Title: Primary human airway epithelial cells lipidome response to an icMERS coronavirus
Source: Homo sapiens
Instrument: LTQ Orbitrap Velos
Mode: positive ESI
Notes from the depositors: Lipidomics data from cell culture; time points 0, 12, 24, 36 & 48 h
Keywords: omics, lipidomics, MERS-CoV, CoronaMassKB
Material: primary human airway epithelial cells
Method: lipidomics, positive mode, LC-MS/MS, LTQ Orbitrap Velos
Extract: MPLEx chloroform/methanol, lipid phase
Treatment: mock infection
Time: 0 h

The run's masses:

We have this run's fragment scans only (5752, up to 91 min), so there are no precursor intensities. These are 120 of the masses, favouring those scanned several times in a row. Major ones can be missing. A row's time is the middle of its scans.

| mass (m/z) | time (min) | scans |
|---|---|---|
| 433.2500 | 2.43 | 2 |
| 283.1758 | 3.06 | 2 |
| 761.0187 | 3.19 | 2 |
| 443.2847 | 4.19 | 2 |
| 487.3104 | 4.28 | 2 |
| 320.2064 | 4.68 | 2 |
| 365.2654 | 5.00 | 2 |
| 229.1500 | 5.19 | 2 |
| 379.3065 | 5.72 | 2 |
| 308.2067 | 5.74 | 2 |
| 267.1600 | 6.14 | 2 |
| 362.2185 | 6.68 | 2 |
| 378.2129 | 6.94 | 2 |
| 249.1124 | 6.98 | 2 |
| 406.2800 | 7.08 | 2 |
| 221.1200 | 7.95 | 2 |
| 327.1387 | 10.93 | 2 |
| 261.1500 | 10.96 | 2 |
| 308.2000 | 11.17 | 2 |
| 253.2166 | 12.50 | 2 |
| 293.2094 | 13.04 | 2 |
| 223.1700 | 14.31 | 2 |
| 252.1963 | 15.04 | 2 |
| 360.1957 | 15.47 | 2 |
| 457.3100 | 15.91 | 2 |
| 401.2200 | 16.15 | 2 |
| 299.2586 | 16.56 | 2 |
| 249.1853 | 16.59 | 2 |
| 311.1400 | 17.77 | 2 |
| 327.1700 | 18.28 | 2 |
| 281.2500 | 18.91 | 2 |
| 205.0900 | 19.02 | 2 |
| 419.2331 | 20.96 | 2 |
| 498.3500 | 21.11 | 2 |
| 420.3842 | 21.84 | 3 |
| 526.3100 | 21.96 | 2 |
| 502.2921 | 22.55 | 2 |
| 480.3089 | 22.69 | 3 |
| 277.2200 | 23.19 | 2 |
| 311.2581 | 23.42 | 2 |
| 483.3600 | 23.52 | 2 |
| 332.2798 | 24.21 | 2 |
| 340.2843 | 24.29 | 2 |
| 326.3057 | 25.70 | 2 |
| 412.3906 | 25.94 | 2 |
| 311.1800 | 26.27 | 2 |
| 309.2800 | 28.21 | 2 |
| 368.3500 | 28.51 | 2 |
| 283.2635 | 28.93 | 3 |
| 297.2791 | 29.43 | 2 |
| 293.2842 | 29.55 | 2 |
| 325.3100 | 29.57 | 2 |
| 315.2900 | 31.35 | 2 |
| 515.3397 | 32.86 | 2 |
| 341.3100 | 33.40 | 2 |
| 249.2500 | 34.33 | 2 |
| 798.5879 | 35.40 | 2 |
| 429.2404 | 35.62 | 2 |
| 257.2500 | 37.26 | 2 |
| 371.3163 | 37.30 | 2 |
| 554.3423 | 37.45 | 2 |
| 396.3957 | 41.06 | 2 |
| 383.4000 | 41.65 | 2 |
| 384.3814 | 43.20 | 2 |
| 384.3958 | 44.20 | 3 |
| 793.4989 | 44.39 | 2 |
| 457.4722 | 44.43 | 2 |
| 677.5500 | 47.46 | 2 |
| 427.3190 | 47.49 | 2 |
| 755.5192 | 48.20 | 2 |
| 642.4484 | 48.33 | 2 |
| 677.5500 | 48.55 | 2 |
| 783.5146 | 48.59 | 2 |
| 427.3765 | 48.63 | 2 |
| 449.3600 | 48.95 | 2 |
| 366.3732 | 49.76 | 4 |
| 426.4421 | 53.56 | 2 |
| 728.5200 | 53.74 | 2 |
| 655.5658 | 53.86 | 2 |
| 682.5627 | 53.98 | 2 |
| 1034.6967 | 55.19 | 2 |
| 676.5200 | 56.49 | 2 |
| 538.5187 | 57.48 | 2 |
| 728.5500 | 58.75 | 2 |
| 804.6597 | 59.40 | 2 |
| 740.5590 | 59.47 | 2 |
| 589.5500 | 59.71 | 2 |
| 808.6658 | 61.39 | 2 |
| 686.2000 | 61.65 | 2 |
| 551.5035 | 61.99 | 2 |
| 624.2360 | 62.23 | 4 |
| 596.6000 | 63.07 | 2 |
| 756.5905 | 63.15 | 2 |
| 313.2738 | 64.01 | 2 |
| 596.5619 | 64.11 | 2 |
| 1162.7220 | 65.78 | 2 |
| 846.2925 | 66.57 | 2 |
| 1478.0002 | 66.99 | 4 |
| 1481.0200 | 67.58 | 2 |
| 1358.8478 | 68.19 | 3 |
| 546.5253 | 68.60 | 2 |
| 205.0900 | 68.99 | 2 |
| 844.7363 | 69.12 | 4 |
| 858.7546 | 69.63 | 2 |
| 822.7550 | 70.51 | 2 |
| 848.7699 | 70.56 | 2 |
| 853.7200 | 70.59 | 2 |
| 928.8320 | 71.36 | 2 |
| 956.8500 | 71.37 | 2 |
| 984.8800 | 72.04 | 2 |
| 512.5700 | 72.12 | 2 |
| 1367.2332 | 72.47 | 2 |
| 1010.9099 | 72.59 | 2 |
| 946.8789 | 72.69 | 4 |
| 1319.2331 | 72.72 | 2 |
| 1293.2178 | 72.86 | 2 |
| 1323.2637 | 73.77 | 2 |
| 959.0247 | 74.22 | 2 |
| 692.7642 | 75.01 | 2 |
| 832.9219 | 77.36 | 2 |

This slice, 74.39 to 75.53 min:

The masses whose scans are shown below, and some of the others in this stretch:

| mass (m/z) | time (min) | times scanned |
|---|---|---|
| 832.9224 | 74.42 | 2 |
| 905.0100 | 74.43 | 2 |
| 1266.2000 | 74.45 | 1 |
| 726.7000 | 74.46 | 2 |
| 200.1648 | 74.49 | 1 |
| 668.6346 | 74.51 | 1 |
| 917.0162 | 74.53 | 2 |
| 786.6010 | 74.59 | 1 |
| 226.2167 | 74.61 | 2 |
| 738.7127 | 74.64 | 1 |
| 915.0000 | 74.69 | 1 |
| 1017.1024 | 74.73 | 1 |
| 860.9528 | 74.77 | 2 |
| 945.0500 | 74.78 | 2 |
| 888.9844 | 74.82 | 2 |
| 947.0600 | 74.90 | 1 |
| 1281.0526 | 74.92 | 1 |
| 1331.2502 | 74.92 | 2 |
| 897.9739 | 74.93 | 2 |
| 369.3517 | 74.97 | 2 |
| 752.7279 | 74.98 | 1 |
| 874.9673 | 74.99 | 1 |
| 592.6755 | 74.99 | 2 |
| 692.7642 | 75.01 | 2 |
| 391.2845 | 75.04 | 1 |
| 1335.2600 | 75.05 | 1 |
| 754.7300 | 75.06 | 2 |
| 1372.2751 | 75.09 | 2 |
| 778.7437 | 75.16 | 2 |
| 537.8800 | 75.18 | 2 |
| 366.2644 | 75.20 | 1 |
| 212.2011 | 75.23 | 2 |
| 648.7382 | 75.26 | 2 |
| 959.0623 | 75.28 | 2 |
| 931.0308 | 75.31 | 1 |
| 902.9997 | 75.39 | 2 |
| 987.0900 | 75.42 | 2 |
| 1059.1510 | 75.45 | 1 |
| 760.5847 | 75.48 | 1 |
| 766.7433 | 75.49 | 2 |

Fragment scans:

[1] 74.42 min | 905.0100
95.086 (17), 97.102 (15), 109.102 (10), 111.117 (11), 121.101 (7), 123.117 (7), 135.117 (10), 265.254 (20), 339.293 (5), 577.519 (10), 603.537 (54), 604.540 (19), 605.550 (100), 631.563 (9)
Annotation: Fragments with one fitting formula: 135.117 C10H15+, 123.117 C9H15+, 121.101 C9H13+, 111.117 C8H15+, 109.102 C8H13+, 97.102 C7H13+, 95.086 C7H11+.

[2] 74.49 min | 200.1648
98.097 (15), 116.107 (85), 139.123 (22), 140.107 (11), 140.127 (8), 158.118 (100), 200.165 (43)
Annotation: Likely formula C11H21NO2 ([M+H]+, ion C11H22NO2+). (p = 0.74).
Peak formulas, by exact mass:
- 98.097 = C6H12N+ (C5H10O2 lost)
- 116.107 = C6H14NO+ (C5H8O lost)
- 140.107 = C8H14NO+ (C3H8O lost)
- 158.118 = C8H16NO2+ (C3H6 lost)
- 200.165 = C11H22NO2+ (precursor)

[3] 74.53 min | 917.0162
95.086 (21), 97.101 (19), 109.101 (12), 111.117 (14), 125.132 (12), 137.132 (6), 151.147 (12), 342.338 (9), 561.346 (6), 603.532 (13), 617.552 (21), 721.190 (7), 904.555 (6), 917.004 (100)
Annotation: Fragments with one fitting formula: 137.132 C10H17+, 125.132 C9H17+, 111.117 C8H15+, 109.101 C8H13+, 97.101 C7H13+, 95.086 C7H11+.

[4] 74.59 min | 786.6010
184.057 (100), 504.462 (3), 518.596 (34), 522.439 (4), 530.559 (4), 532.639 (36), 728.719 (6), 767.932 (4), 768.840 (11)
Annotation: Ion formula probably C44H85NO8P+.

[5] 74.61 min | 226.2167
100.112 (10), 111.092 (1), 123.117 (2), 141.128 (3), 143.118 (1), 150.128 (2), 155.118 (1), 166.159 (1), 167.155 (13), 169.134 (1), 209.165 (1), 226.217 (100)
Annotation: Ion formula probably C14H28NO+. The call may need more than this one scan. (p = 0.82).
Peak formulas, by exact mass:
- 100.112 = C6H14N+ (C8H14O lost)
- 123.117 = C9H15+ (C5H13NO lost)
- 141.128 = C9H17O+ (C5H11N lost)
- 166.159 = C11H20N+ (C3H8O lost)
- 226.217 = C14H28NO+ (precursor)

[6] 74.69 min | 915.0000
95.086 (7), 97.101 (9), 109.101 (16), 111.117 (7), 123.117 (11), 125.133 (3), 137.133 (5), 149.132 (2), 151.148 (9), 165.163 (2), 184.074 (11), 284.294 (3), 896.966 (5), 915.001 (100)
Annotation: Fragments with one fitting formula: 151.148 C11H19+, 137.133 C10H17+, 125.133 C9H17+, 123.117 C9H15+, 111.117 C8H15+, 109.101 C8H13+, 97.101 C7H13+, 95.086 C7H11+.

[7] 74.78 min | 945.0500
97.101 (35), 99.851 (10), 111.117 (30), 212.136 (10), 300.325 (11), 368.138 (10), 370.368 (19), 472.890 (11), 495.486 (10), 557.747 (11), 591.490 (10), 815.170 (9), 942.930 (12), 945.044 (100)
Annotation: Fragments with one fitting formula: 111.117 C8H15+, 97.101 C7H13+.

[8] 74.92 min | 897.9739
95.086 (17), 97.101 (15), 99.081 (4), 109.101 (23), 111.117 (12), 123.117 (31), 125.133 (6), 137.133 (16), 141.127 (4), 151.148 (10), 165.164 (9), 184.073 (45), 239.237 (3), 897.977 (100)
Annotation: Fragments with one fitting formula: 165.164 C12H21+, 151.148 C11H19+, 137.133 C10H17+, 125.133 C9H17+, 123.117 C9H15+, 111.117 C8H15+, 109.101 C8H13+, 99.081 C6H11O+, 97.101 C7H13+, 95.086 C7H11+.

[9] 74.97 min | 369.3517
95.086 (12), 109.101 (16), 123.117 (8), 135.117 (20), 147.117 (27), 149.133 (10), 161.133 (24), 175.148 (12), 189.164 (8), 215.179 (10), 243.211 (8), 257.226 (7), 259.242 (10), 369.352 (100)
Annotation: The ion is C27H45+. (p = 1.00). Likely class: Steroids and steroid derivatives.
Peak formulas, by exact mass:
- 95.086 = C7H11+
- 109.101 = C8H13+
- 123.117 = C9H15+
- 135.117 = C10H15+
- 147.117 = C11H15+
- 149.133 = C11H17+
- 161.133 = C12H17+
- 175.148 = C13H19+ (C14H26 lost)
- 189.164 = C14H21+ (C13H24 lost)
- 215.179 = C16H23+ (C11H22 lost)
- 243.211 = C18H27+ (C9H18 lost)
- 257.226 = C19H29+ (C8H16 lost)
- 259.242 = C19H31+ (C8H14 lost)
- 369.352 = C27H45+ (precursor)

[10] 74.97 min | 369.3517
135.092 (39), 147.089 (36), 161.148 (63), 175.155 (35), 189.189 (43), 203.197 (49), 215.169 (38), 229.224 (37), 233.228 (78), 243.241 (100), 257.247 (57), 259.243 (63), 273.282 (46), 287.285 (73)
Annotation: The ion is C27H45+. A better scan would help confirm this. Some main peaks are unassigned, so the spectrum may be mixed.

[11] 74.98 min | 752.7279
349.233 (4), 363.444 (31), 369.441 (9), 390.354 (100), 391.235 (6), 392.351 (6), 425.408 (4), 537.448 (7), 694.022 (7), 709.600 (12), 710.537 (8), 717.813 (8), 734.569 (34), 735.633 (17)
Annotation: Ion formula probably C51H94NO2+. Some main peaks are unassigned, so the spectrum may be mixed.

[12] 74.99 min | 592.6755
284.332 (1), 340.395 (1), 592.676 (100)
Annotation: The ion is C41H86N+. A better scan would help confirm this. (p = 0.92).
Structure candidates, most likely first:
- 12% butyl-methyl-dioctadecylazanium, CCCCCCCCCCCCCCCCCC[N+](C)(CCCC)CCCCCCCCCCCCCCCCCC as [M]+
- 5% N-methyl-N-octadecyldocosan-1-amine, CCCCCCCCCCCCCCCCCCCCCCN(C)CCCCCCCCCCCCCCCCCC as [M+H]+
- 4% N-methyl-N-octadecyl-4-octyltetradecan-1-amine, CCCCCCCCCCCCCCCCCCN(C)CCCC(CCCCCCCC)CCCCCCCCCC as [M+H]+
- 79% none of these
Peak formulas, by exact mass:
- 284.332 = C19H42N+
- 340.395 = C23H50N+
- 592.676 = C41H86N+ (precursor)

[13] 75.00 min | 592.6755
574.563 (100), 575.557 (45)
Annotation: The ion is C41H86N+. A better scan would help confirm this.

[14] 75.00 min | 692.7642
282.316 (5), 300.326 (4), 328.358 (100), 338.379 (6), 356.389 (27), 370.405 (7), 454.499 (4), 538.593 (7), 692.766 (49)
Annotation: Tentative formulas, best first: C47H98NO+, score 0.65. Under C47H98NO+: fragment formulas: 538.593 C36H76NO+, 454.499 C30H64NO+, 370.405 C24H52NO+, 356.389 C23H50NO+, 338.379 C23H48N+, 328.358 C21H46NO+, 300.326 C19H42NO+, 282.316 C19H40N+.

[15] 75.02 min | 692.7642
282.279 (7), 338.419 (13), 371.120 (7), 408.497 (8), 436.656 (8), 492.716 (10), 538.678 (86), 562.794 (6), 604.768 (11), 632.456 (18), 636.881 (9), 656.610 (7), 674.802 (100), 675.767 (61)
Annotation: Likely inorganic or metal-containing ion. (p = 0.65)

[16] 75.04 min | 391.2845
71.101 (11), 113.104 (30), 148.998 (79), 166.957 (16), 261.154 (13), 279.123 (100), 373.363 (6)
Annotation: The ion is C24H39O4+. A better scan would help confirm this. Some main peaks are unassigned, so the spectrum may be mixed.

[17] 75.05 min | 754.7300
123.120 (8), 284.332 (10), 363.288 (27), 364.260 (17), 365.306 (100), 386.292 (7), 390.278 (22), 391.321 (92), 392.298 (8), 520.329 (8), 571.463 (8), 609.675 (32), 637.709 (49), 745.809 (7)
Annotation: Tentatively the lipid Cer 47:0;O4 (C47H95NO5, [M+H]+). A better scan would help confirm this. (p = 0.69).
Peak formulas, by exact mass:
- 284.332 = C19H42N+
- 365.306 = C23H41O3+
- 391.321 = C25H43O3+

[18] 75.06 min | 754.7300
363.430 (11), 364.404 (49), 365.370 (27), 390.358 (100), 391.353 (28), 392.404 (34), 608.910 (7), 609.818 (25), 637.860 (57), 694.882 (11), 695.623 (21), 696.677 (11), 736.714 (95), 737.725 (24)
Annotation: Likely the lipid Cer 47:0;O4 (C47H95NO5, [M+H]+).

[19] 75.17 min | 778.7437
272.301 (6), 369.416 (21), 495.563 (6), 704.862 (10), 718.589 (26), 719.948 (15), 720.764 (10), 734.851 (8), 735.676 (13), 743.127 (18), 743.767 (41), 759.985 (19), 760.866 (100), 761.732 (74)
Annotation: Ion formula probably C53H96NO2+. Some main peaks are unassigned, so the spectrum may be mixed.

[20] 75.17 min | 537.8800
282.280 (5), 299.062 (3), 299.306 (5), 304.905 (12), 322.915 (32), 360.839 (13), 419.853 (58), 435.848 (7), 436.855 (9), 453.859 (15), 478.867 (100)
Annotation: Likely inorganic or metal-containing ion. (p = 0.80)

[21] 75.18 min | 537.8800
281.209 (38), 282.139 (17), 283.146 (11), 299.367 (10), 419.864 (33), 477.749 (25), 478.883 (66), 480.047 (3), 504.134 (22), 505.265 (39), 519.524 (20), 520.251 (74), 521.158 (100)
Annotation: Likely inorganic or metal-containing ion. A better scan would help confirm this. (p = 0.78)

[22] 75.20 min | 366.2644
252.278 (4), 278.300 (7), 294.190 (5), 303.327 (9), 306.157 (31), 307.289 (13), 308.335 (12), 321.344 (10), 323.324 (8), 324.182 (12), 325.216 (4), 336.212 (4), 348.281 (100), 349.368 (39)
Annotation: Ion formula probably C21H36NO4+. A better scan would help confirm this. Some main peaks are unassigned, so the spectrum may be mixed.

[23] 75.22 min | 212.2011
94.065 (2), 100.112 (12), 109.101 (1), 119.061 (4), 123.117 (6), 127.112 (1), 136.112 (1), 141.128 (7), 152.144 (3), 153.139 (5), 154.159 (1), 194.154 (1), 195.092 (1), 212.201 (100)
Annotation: Likely formula C13H25NO ([M+H]+, ion C13H26NO+). (p = 0.75).
Peak formulas, by exact mass:
- 94.065 = C6H8N+
- 100.112 = C6H14N+ (C7H12O lost)
- 109.101 = C8H13+ (C5H13NO lost)
- 123.117 = C9H15+ (C4H11NO lost)
- 127.112 = C8H15O+ (C5H11N lost)
- 141.128 = C9H17O+ (C4H9N lost)
- 152.144 = C10H18N+ (C3H8O lost)
- 154.159 = C10H20N+ (C3H6O lost)
- 212.201 = C13H26NO+ (precursor)

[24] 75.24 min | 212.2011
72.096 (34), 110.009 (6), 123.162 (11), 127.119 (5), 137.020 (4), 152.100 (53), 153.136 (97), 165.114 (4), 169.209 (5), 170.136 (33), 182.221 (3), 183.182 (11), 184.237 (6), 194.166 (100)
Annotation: Ion formula probably C13H26NO+. Some main peaks are unassigned, so the spectrum may be mixed.

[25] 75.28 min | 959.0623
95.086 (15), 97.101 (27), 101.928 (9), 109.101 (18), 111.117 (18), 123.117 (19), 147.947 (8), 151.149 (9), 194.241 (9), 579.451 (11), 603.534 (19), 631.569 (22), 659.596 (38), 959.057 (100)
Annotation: Fragments with one fitting formula: 123.117 C9H15+, 111.117 C8H15+, 109.101 C8H13+, 97.101 C7H13+, 95.086 C7H11+.

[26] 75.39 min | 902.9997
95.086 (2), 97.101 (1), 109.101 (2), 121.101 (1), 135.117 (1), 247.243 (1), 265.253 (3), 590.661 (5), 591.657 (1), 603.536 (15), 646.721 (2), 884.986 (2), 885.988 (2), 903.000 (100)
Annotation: Fragments with one fitting formula: 135.117 C10H15+, 109.101 C8H13+, 97.101 C7H13+, 95.086 C7H11+.

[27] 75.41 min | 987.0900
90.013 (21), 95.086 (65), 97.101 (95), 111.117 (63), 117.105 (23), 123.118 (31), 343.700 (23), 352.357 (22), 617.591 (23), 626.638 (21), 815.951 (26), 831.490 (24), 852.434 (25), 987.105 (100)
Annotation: Fragments with one fitting formula: 123.118 C9H15+, 111.117 C8H15+, 97.101 C7H13+, 95.086 C7H11+.

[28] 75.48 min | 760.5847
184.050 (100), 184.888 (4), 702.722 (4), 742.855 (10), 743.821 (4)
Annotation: Ion formula probably C42H83NO8P+. (p = 0.87) Likely class: Glycerophospholipids.

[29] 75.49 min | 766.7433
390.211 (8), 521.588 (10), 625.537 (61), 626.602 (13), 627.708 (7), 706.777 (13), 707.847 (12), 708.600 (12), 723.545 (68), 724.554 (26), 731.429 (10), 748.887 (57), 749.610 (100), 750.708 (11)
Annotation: Ion formula probably C52H96NO2+. Some main peaks are unassigned, so the spectrum may be mixed.

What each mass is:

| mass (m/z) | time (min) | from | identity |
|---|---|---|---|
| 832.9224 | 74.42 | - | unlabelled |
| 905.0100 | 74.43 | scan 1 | unlabelled |
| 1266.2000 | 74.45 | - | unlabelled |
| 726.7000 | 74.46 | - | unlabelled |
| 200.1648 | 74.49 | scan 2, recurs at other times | probably C11H21NO2 [M+H]+ (perhaps background, or a peak's tail) |
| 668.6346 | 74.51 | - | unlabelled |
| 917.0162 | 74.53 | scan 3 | unlabelled |
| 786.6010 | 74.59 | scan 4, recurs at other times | tentatively C44H85NO8P+ (perhaps background, or a peak's tail) |
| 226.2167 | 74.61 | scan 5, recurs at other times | tentatively C14H28NO+ (perhaps background, or a peak's tail) |
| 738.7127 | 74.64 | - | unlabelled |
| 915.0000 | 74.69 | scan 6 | unlabelled |
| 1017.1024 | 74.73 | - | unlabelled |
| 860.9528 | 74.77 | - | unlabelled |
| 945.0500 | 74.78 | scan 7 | unlabelled |
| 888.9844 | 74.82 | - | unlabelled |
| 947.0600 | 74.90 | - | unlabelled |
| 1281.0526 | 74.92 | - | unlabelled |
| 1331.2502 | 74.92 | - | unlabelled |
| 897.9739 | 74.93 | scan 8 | unlabelled |
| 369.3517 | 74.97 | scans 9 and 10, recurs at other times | C27H45+ (perhaps background, or a peak's tail) |
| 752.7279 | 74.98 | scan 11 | tentatively C51H94NO2+ (the spectrum may be mixed) |
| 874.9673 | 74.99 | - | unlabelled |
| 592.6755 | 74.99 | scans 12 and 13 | probably C41H86N+ |
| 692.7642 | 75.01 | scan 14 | unlabelled |
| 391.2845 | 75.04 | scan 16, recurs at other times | probably C24H39O4+ (the spectrum may be mixed) (perhaps background, or a peak's tail) |
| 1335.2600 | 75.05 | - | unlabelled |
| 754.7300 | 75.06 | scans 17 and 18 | likely Cer 47:0;O4, C47H95NO5 [M+H]+ |
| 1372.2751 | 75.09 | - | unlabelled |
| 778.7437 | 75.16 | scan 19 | tentatively C53H96NO2+ (the spectrum may be mixed) |
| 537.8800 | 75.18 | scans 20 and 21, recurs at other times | probably an inorganic or metal-containing ion (perhaps background, or a peak's tail) |
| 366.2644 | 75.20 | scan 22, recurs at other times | tentatively C21H36NO4+ (the spectrum may be mixed) (perhaps background, or a peak's tail) |
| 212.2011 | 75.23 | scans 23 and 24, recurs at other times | probably C13H25NO [M+H]+ (perhaps background, or a peak's tail) |
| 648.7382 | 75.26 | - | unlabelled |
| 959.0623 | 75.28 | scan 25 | unlabelled |
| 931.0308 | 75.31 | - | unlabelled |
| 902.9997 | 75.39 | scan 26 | unlabelled |
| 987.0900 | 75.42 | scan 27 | unlabelled |
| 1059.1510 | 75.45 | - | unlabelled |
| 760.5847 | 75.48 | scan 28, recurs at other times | tentatively C42H83NO8P+ (perhaps background, or a peak's tail) |
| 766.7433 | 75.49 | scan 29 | tentatively C52H96NO2+ (the spectrum may be mixed) |